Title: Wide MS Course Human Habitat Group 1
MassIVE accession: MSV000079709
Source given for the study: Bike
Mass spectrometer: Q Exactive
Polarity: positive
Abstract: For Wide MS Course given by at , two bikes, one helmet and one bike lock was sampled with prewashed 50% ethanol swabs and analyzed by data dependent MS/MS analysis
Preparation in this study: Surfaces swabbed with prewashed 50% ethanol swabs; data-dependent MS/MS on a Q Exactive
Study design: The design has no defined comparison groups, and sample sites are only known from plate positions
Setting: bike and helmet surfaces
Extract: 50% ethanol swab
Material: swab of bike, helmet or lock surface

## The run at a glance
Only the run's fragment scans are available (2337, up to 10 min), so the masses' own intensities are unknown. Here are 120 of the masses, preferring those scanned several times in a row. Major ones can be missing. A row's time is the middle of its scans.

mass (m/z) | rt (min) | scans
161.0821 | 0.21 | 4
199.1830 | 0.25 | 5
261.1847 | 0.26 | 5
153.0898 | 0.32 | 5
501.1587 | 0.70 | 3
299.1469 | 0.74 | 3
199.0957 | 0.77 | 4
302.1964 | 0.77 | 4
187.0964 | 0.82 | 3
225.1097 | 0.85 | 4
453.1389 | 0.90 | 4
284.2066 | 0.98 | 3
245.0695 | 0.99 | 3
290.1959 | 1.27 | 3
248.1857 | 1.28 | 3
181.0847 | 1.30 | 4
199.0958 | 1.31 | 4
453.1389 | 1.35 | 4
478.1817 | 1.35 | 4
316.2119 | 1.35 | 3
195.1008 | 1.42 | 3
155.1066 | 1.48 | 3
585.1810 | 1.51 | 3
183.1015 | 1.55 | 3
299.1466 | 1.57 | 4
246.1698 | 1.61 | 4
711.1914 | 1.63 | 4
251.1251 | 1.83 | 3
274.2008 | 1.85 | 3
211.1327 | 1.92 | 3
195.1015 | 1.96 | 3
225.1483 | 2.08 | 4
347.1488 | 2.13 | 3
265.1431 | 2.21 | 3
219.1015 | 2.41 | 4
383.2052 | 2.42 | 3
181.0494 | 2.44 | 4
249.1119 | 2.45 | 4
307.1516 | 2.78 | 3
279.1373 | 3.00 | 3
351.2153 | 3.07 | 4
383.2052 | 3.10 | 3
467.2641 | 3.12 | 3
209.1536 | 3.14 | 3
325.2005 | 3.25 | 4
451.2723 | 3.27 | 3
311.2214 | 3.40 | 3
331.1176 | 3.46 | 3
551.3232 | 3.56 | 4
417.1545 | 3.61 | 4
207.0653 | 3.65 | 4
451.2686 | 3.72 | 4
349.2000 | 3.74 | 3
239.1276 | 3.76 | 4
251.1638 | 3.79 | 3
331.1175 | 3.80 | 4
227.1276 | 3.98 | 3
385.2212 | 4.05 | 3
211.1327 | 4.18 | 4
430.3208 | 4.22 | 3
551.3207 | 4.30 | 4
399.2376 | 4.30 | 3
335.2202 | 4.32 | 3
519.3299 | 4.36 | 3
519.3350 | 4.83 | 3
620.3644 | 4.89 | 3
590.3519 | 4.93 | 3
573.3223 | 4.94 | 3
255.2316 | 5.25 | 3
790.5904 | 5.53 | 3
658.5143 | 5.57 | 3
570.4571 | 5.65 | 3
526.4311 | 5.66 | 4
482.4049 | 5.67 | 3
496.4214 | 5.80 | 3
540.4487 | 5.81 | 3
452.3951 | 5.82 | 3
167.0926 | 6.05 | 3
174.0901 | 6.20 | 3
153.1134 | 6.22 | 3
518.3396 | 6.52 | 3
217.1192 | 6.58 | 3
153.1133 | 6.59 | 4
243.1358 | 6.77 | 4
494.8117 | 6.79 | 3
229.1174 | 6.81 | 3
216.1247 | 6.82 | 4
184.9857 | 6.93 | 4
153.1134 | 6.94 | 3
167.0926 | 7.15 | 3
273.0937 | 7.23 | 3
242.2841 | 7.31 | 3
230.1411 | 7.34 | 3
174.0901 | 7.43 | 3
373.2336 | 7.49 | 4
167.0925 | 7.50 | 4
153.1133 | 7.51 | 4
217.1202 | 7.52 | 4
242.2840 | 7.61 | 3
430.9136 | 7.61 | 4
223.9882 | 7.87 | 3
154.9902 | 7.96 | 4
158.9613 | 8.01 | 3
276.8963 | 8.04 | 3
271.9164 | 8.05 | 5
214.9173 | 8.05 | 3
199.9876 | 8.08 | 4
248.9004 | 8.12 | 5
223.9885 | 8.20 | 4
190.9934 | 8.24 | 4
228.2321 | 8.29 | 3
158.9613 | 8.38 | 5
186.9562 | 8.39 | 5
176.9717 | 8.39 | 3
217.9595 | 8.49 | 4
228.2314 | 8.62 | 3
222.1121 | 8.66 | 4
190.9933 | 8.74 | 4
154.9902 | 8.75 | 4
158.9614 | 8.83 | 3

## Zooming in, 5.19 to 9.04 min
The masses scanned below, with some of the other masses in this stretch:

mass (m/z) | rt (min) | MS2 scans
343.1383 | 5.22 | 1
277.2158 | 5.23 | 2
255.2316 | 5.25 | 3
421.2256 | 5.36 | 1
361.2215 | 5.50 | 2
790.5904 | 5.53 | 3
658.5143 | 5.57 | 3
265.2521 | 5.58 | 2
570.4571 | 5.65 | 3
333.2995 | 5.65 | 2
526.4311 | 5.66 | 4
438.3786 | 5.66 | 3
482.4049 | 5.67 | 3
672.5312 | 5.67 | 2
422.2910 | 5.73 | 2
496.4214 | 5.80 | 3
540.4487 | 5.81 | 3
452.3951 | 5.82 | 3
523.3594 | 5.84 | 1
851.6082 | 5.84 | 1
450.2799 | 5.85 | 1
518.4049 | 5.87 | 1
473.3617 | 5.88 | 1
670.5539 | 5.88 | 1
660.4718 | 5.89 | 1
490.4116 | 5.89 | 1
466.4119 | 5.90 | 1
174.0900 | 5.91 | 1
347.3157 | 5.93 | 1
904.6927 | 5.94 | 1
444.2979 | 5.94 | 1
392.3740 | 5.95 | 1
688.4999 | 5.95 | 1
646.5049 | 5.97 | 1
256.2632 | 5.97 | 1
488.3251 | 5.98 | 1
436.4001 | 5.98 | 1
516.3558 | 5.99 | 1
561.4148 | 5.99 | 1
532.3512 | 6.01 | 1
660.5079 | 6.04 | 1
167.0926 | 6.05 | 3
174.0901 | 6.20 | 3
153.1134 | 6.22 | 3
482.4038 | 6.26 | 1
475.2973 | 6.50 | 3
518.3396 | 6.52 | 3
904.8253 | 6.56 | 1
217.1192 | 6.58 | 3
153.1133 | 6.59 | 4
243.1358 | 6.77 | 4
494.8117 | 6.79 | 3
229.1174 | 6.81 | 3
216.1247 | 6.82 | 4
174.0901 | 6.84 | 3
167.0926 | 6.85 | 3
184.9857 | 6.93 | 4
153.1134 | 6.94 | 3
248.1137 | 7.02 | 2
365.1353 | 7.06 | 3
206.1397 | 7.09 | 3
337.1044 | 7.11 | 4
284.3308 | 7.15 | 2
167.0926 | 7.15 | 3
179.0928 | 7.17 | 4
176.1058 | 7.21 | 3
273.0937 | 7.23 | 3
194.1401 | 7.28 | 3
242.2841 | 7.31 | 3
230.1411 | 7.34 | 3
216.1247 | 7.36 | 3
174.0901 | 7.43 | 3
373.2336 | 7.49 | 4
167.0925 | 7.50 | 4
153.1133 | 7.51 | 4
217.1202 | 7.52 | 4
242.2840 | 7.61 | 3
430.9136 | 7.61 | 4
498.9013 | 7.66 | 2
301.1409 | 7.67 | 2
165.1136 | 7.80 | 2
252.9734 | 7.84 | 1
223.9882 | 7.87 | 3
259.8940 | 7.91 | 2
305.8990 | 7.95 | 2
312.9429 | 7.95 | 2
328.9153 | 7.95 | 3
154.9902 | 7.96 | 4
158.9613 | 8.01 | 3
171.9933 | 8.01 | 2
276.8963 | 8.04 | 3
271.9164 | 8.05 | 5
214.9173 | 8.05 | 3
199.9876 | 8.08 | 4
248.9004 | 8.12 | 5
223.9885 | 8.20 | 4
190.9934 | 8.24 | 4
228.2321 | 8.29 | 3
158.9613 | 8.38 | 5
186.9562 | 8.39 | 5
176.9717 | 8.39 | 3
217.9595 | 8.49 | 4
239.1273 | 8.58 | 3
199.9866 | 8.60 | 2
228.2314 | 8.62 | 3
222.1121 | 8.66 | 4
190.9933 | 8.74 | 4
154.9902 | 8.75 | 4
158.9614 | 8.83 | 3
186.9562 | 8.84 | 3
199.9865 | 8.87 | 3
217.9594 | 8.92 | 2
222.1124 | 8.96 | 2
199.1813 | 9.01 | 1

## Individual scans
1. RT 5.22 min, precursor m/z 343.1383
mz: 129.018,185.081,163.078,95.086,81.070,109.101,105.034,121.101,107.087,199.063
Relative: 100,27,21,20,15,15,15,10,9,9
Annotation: Tentative composition C16H23O8+.
Annotated peaks: 185.081 = C9H13O4+ loss of C7H10O4; 129.018 = C5H5O4+; 109.101 = C8H13+; 105.034 = C7H5O+; 95.086 = C7H11+; 81.070 = C6H9+

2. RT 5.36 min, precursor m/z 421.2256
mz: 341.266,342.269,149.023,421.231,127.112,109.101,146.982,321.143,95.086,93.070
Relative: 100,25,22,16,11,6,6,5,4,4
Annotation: [M+Na]+ of C18H38O7S; a weak lead is 2-[2-(2-dodecoxyethoxy)ethoxy]ethyl hydrogen sulfate, CCCCCCCCCCCCOCCOCCOCCOS(=O)(=O)O or something close to it.
Annotated peaks: 341.266 = C18H38NaO4+ loss of SO3; 127.112 = C8H15O+; 109.101 = C8H13+; 95.086 = C7H11+

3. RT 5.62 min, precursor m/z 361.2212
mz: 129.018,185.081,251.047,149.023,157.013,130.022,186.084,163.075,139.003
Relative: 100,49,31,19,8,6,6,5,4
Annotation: Likely Tributyl citrate, CCCCOC(=O)CC(O)(CC(=O)OCCCC)C(=O)OCCCC (C18H32O7, [M+H]+). Class: Carboxylic acids and derivatives.
Chance of each structure for C18H32O7 [M+H]+: 77% Tributyl citrate, CCCCOC(=O)CC(O)(CC(=O)OCCCC)C(=O)OCCCC; 5% tris(2-methylpropyl) 2-hydroxypropane-1,2,3-tricarboxylate, CC(C)COC(=O)CC(O)(CC(=O)OCC(C)C)C(=O)OCC(C)C; 18% other
Annotated peaks: 185.081 = C9H13O4+ loss of C9H20O3; 163.075 = C10H11O2+; 157.013 = C6H5O5+; 149.023 = C8H5O3+; 129.018 = C5H5O4+

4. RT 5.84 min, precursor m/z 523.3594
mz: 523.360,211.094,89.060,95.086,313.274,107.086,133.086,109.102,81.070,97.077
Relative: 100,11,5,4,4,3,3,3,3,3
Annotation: Tentative composition C28H52NaO7+. A better scan would help confirm this.
Annotated peaks: 523.360 = C28H52NaO7+ precursor; 313.274 = C19H37O3+; 211.094 = C9H16NaO4+; 109.102 = C8H13+; 107.086 = C8H11+; 95.086 = C7H11+; 81.070 = C6H9+

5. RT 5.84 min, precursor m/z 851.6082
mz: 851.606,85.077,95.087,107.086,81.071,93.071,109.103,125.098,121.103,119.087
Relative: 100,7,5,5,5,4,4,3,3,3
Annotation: Tentative composition C43H88NaO14+. Another ion of the same compound would help confirm this.

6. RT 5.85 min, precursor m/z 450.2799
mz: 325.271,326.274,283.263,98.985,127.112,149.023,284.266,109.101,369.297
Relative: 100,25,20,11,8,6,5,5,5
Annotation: By mass alone: 127.112 C8H15O+, 109.101 C8H13+.

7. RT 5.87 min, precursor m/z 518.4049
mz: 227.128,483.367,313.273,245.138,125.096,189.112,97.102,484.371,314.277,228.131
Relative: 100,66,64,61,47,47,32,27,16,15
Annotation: Tentative composition C28H56NO7+.
Annotated peaks: 483.367 = C28H51O6+ loss of H2O + NH3; 313.273 = C19H37O3+; 245.138 = C12H21O5+; 227.128 = C12H19O4+; 189.112 = C9H17O4+; 97.102 = C7H13+

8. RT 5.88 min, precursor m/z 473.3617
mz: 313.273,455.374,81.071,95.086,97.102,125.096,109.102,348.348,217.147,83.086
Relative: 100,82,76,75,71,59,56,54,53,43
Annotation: The ion is C30H49O4+. A better scan would help confirm this.
Annotated peaks: 313.273 = C19H37O3+ loss of C11H12O; 109.102 = C8H13+; 97.102 = C7H13+; 95.086 = C7H11+; 83.086 = C6H11+

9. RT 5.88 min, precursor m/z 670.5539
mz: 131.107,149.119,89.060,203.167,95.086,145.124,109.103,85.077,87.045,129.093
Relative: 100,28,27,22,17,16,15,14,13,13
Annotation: By mass alone: 131.107 C7H15O2+, 95.086 C7H11+, 89.060 C4H9O2+, 85.077 C4H9N2+. Often a marker: 89.060 (polyethylene glycol unit); isomers are possible.

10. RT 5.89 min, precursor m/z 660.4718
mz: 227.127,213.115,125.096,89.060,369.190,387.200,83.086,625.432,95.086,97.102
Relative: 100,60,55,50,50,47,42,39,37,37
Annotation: By mass alone: 97.102 C7H13+, 95.086 C7H11+, 89.060 C4H9O2+, 83.086 C6H11+. Often a marker: 89.060 (polyethylene glycol unit); isomers are possible.

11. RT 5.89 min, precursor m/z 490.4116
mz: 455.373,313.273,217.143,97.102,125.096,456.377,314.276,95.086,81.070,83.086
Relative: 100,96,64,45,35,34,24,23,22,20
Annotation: Tentative composition C27H56NO6+.
Annotated peaks: 455.373 = C27H51O5+ loss of H2O + NH3; 313.273 = C19H37O3+ loss of C8H19NO3; 217.143 = C11H21O4+; 97.102 = C7H13+; 95.086 = C7H11+; 83.086 = C6H11+; 81.070 = C6H9+

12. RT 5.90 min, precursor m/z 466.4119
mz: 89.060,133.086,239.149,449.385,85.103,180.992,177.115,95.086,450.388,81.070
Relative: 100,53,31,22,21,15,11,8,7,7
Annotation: [M+NH4]+ of C25H52O6; a weak lead is CCCCCCCCCCCCCCCOCCOCCOCCOCCOCCO or something close to it.
Annotated peaks: 449.385 = C25H53O6+ loss of NH3; 239.149 = C10H23O6+; 95.086 = C7H11+; 81.070 = C6H9+

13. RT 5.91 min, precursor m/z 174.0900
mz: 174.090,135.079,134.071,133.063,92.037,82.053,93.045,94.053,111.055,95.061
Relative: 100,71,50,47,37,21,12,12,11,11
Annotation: By mass alone: 134.071 C7H8N3+.

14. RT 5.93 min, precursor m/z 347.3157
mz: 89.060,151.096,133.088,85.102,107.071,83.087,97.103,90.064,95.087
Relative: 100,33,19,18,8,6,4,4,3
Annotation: Likely 2-[2-(2-tetradecoxyethoxy)ethoxy]ethanol, CCCCCCCCCCCCCCOCCOCCOCCO or a close isomer (C20H42O4, [M+H]+).
Annotated peaks: 151.096 = C6H15O4+ loss of C14H28; 107.071 = C4H11O3+; 85.102 = C6H13+

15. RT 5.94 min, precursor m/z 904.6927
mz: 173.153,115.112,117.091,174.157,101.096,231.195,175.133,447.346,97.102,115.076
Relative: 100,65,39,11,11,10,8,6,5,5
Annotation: Tentative composition C46H98NO15+.
Chance of each structure for C46H94O15 [M+NH4]+: 43% CCCCOCC(C)OCC(C)OCC(C)OCC(C)OCC(C)OCC(C)OCC(C)OCC(C)OCC(C)OCC(C)OCC(C)OCC(C)OCC(C)OCC(C)O; 9% CCCCOC(C)COC(C)COC(C)COC(C)COC(C)COC(C)COC(C)COC(C)COC(C)COC(C)COC(C)COC(C)COC(C)COC(C)CO; 48% other
Annotated peaks: 447.346 = C28H47O4+; 231.195 = C13H27O3+; 175.133 = C9H19O3+; 173.153 = C10H21O2+; 117.091 = C6H13O2+; 115.112 = C7H15O+; 115.076 = C6H11O2+; 101.096 = C6H13O+; 97.102 = C7H13+

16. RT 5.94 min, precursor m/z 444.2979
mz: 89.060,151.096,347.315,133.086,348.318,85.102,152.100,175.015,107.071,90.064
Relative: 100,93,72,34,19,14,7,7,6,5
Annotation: Likely 2-[2-(2-tetradecoxyethoxy)ethoxy]ethyl hydrogen sulfate, CCCCCCCCCCCCCCOCCOCCOCCOS(=O)(=O)O or a close isomer (C20H42O7S, [M+NH4]+).
Annotated peaks: 347.315 = C20H43O4+ loss of H3NO3S; 151.096 = C6H15O4+; 133.086 = C6H13O3+; 107.071 = C4H11O3+; 89.060 = C4H9O2+; 85.102 = C6H13+

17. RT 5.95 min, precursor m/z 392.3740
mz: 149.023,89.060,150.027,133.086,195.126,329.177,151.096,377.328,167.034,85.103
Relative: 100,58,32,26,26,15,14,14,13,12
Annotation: Tentative composition C22H50NO4+.

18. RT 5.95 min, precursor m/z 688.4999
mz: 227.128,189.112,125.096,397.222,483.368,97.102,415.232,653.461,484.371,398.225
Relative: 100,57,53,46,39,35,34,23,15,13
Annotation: Tentative composition C37H70NO10+.
Annotated peaks: 653.461 = C37H65O9+ loss of H2O + NH3; 483.368 = C28H51O6+; 415.232 = C21H35O8+; 227.128 = C12H19O4+; 189.112 = C9H17O4+; 97.102 = C7H13+

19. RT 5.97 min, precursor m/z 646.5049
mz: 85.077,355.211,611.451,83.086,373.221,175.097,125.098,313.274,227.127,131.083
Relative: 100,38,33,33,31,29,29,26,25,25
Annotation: By mass alone: 85.077 C4H9N2+, 83.086 C6H11+.

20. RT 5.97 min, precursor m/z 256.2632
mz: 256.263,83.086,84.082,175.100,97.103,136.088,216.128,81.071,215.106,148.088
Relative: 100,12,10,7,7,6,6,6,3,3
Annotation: The ion is C16H34NO+.

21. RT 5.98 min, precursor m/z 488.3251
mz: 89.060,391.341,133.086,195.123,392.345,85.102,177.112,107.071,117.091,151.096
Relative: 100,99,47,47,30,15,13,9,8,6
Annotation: Likely CCCCCCCCCCCCCCOCCOCCOCCOCCOS(=O)(=O)O or a close isomer (C22H46O8S, [M+NH4]+). Class: Organic sulfuric acids and derivatives.
Annotated peaks: 391.341 = C22H47O5+ loss of H3NO3S; 195.123 = C8H19O5+; 177.112 = C8H17O4+; 151.096 = C6H15O4+; 133.086 = C6H13O3+; 117.091 = C6H13O2+; 107.071 = C4H11O3+; 89.060 = C4H9O2+; 85.102 = C6H13+

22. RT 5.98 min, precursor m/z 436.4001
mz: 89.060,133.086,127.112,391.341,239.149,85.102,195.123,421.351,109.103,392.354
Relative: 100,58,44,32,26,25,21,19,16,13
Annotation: Ion C24H54NO5+, likely [M+NH4]+ of C24H50O5; structure open.
Chance of each structure for C24H50O5 [M+NH4]+: 50% 2-[2-[2-(2-hexadecoxyethoxy)ethoxy]ethoxy]ethanol, CCCCCCCCCCCCCCCCOCCOCCOCCOCCO; 50% other
Annotated peaks: 391.341 = C22H47O5+ loss of C2H7N; 195.123 = C8H19O5+; 127.112 = C8H15O+; 85.102 = C6H13+

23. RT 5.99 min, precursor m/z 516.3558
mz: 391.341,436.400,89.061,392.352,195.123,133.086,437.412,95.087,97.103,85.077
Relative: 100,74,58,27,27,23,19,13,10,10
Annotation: Tentative composition C24H54NO8S+. The call may need more than this one scan.

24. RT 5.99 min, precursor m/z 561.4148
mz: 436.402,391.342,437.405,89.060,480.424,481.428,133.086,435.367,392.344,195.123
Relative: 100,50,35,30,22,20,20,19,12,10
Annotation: By mass alone: 133.086 C6H13O3+, 89.060 C4H9O2+. Often a marker: 133.086 (polyethylene glycol unit), 89.060 (polyethylene glycol unit); isomers are possible.

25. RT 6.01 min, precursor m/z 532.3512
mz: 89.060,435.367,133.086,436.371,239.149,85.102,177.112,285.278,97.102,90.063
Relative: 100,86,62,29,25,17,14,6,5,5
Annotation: [M+NH4]+ of C24H50O9S; a weak lead is CCCCCCCCCCCCCCOCCOCCOCCOCCOCCOS(=O)(=O)O or something close to it.
Annotated peaks: 435.367 = C24H51O6+ loss of H3NO3S; 285.278 = C18H37O2+; 239.149 = C10H23O6+; 177.112 = C8H17O4+; 133.086 = C6H13O3+; 97.102 = C7H13+; 89.060 = C4H9O2+; 85.102 = C6H13+

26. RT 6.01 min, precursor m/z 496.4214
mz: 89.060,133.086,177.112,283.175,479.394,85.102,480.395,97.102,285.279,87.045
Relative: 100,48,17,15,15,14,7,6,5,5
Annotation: [M+NH4]+ of C26H54O7; a weak lead is 3,6,9,12,15,18-Hexaoxadotriacontan-1-ol, CCCCCCCCCCCCCCOCCOCCOCCOCCOCCOCCO or something close to it.
Annotated peaks: 479.394 = C26H55O7+ loss of NH3; 283.175 = C12H27O7+; 97.102 = C7H13+; 87.045 = C4H7O2+; 85.102 = C6H13+

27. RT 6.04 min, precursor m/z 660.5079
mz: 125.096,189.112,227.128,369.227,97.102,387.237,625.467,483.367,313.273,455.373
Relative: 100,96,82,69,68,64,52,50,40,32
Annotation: By mass alone: 97.102 C7H13+.

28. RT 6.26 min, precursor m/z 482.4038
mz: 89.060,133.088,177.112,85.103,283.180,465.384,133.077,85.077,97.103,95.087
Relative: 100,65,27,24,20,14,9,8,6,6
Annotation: Ion C25H56NO7+, likely [M+NH4]+ of C25H52O7; structure open. A better scan would help confirm this.

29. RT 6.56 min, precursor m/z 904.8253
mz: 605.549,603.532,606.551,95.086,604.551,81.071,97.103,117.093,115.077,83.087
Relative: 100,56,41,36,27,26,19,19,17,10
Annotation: Tentative composition C57H108NO6+. The selected precursor is its M+2 isotope peak.

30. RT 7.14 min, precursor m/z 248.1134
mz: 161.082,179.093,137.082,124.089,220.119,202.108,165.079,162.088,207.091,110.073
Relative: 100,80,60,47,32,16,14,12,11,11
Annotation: Tentative composition C11H14N5O2+.
Annotated peaks: 220.119 = C10H14N5O+ loss of CO; 202.108 = C10H12N5+ loss of CH2O2; 179.093 = C8H11N4O+ loss of C3H3NO; 165.079 = C9H11NO2+•; 161.082 = C8H9N4+ loss of C3H5NO2; 137.082 = C6H9N4+ loss of C5H5NO2

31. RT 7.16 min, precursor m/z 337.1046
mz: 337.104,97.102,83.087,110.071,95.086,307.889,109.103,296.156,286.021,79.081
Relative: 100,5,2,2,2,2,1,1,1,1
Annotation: Tentative composition C18H18NaO5+. A better scan would help confirm this.

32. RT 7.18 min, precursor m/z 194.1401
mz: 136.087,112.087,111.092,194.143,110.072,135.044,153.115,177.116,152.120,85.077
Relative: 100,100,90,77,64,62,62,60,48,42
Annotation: Candidate ion formulas, none certain: C9H16N5+, score 0.63. If right, neutral C9H15N5, [M+H]+. Under C9H16N5+: fragments: 136.087 C7H10N3+, 112.087 C5H10N3+, 111.092 C6H11N2+, 110.072 C5H8N3+, 85.077 C4H9N2+.

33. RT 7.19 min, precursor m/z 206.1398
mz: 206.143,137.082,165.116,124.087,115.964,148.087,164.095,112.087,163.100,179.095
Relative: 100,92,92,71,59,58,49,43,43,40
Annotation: By mass alone: 148.087 C8H10N3+, 137.082 C6H9N4+, 124.087 C6H10N3+.

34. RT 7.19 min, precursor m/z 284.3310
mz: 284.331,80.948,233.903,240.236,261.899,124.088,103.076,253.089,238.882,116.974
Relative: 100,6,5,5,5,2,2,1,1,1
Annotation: The ion is C19H42N+. A better scan would help confirm this.

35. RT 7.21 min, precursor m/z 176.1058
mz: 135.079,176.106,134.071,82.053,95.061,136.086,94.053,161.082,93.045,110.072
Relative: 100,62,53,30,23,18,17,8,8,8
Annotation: By mass alone: 161.082 C8H9N4+, 134.071 C7H8N3+.

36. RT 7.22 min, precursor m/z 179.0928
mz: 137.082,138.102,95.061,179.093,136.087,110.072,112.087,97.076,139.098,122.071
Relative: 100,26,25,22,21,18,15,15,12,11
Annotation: Ion C8H11N4O+, likely [M+H]+ of C8H10N4O; structure open.
Annotated peaks: 179.093 = C8H11N4O+ precursor; 137.082 = C6H9N4+ loss of C2H2O; 136.087 = C7H10N3+ loss of HNCO; 122.071 = C6H8N3+ loss of C2H3NO; 112.087 = C5H10N3+ loss of C3HNO; 110.072 = C5H8N3+ loss of C3H3NO; 97.076 = C5H9N2+ loss of C3H2N2O; 95.061 = C5H7N2+ loss of C3H4N2O

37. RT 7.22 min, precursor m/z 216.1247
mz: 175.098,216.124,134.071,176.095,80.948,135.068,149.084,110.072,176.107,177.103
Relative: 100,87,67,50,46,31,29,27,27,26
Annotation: Tentative composition C11H14N5+. The call may need more than this one scan.

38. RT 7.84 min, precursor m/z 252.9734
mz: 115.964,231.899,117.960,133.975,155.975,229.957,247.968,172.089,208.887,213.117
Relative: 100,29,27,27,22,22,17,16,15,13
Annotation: Likely inorganic or metal-containing ion.

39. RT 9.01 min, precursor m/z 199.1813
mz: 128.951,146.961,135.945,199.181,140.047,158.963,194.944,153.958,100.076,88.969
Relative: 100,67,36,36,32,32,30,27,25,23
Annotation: Tentative composition C11H23N2O+. The call may need more than this one scan. Much of the strong signal is not assigned to this ion.

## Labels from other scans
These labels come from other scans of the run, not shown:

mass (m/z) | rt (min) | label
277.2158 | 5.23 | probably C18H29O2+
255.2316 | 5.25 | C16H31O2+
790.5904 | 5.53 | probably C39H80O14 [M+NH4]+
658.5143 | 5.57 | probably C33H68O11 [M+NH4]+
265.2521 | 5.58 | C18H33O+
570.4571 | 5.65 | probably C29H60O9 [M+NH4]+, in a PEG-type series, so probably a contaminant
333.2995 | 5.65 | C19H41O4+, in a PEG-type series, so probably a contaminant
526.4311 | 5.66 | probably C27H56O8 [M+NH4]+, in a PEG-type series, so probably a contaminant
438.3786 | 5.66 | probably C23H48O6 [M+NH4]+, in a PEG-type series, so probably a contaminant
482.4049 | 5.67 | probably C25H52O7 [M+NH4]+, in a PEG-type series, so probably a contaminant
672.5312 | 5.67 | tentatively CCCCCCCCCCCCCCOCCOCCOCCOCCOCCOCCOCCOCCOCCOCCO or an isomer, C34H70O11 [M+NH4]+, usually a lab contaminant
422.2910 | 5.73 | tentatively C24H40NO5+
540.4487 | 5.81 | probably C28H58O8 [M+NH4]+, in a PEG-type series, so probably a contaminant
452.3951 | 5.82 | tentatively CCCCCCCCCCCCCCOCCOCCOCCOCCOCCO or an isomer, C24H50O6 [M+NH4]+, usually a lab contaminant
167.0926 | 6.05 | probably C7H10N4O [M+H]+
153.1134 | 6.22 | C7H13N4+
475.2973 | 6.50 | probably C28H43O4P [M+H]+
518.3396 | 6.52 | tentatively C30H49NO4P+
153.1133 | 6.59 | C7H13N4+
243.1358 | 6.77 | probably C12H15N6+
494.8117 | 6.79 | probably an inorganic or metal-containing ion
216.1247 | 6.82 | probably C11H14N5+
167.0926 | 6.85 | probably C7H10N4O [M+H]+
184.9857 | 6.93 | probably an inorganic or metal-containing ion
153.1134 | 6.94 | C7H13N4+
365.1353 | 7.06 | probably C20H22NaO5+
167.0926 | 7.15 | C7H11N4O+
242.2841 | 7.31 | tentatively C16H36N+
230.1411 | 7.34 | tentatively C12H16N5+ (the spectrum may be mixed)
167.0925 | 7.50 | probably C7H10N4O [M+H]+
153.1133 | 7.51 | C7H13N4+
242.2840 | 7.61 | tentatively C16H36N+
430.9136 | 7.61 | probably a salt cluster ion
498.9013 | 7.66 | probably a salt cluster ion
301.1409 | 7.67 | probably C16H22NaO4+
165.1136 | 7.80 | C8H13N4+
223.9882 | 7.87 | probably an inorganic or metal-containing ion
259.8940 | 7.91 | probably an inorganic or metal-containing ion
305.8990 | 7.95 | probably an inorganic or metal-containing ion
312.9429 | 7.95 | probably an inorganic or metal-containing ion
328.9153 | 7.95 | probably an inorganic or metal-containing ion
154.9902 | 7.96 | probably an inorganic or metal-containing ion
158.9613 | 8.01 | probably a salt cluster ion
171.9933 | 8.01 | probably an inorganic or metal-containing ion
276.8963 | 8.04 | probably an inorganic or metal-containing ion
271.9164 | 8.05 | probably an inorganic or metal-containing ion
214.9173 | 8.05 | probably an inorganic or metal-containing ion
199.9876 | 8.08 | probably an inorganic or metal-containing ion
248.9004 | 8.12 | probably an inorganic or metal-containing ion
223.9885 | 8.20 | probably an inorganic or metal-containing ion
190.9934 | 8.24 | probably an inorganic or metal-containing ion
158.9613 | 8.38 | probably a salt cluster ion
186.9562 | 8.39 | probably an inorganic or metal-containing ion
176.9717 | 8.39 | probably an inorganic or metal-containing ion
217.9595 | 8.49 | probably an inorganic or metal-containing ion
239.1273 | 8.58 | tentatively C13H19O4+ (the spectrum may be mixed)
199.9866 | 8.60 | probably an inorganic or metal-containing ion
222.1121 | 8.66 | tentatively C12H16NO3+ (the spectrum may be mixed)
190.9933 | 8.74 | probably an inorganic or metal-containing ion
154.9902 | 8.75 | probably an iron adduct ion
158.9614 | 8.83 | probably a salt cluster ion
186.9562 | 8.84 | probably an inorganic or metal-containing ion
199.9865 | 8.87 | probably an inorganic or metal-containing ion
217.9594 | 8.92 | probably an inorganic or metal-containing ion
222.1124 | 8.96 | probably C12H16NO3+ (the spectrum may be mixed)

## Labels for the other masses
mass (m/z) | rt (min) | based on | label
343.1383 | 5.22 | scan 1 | tentatively C16H23O8+
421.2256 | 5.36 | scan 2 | tentatively 2-[2-(2-dodecoxyethoxy)ethoxy]ethyl hydrogen sulfate or an isomer, C18H38O7S [M+Na]+, usually a lab contaminant
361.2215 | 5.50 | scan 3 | likely Tributyl citrate, C18H32O7 [M+H]+, usually a lab contaminant
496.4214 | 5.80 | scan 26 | tentatively 3,6,9,12,15,18-Hexaoxadotriacontan-1-ol or an isomer, C26H54O7 [M+NH4]+, usually a lab contaminant
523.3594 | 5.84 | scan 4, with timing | tentatively C28H52NaO7+, though it may just be [M+2Na-H]+ of the molecule that gives 496.4214 (tentatively 3,6,9,12,15,18-Hexaoxadotriacontan-1-ol or an isomer), usually a lab contaminant
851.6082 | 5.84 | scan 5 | tentatively C43H88NaO14+
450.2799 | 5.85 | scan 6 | unknown
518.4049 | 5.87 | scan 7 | tentatively C28H56NO7+
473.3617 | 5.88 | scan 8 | probably C30H49O4+
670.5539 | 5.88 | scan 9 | unknown
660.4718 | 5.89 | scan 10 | unknown
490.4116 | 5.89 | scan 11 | tentatively C27H56NO6+
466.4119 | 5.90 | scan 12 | tentatively CCCCCCCCCCCCCCCOCCOCCOCCOCCOCCO or an isomer, C25H52O6 [M+NH4]+, usually a lab contaminant
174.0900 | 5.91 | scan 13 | unknown
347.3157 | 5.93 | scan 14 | likely 2-[2-(2-tetradecoxyethoxy)ethoxy]ethanol or an isomer, C20H42O4 [M+H]+, usually a lab contaminant
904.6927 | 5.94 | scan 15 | tentatively C46H98NO15+
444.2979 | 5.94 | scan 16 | likely 2-[2-(2-tetradecoxyethoxy)ethoxy]ethyl hydrogen sulfate or an isomer, C20H42O7S [M+NH4]+, usually a lab contaminant
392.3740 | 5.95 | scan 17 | tentatively C22H50NO4+
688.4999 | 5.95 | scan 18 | tentatively C37H70NO10+
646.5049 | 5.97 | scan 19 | unknown
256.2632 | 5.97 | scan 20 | probably C16H34NO+
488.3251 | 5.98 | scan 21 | likely CCCCCCCCCCCCCCOCCOCCOCCOCCOS(=O)(=O)O or an isomer, C22H46O8S [M+NH4]+, usually a lab contaminant
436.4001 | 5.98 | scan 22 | probably C24H50O5 [M+NH4]+
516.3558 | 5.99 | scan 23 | tentatively C24H54NO8S+
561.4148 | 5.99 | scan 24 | unknown
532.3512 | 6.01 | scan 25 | tentatively CCCCCCCCCCCCCCOCCOCCOCCOCCOCCOS(=O)(=O)O or an isomer, C24H50O9S [M+NH4]+, usually a lab contaminant
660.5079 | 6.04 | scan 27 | unknown
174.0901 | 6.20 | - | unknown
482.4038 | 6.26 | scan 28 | probably C25H52O7 [M+NH4]+
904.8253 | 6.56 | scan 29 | perhaps an isotope peak of C57H108NO6+
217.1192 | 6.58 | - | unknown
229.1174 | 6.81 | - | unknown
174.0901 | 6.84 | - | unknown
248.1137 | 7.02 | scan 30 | tentatively C11H14N5O2+
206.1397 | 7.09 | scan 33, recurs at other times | unknown (perhaps background, or a peak's tail)
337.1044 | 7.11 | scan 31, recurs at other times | tentatively C18H18NaO5+ (perhaps background, or a peak's tail)
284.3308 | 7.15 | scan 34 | probably C19H42N+
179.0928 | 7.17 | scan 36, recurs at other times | probably C8H10N4O [M+H]+ (perhaps background, or a peak's tail)
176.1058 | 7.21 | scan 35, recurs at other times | unknown (perhaps background, or a peak's tail)
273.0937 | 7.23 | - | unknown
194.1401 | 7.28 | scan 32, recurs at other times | unknown (perhaps background, or a peak's tail)
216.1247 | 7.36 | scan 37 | tentatively C11H14N5+
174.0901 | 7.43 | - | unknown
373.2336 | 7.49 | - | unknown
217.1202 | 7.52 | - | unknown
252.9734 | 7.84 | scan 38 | probably an inorganic or metal-containing ion
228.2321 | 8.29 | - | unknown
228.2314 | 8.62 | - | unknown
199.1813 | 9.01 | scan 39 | tentatively C11H23N2O+ (the spectrum may be mixed)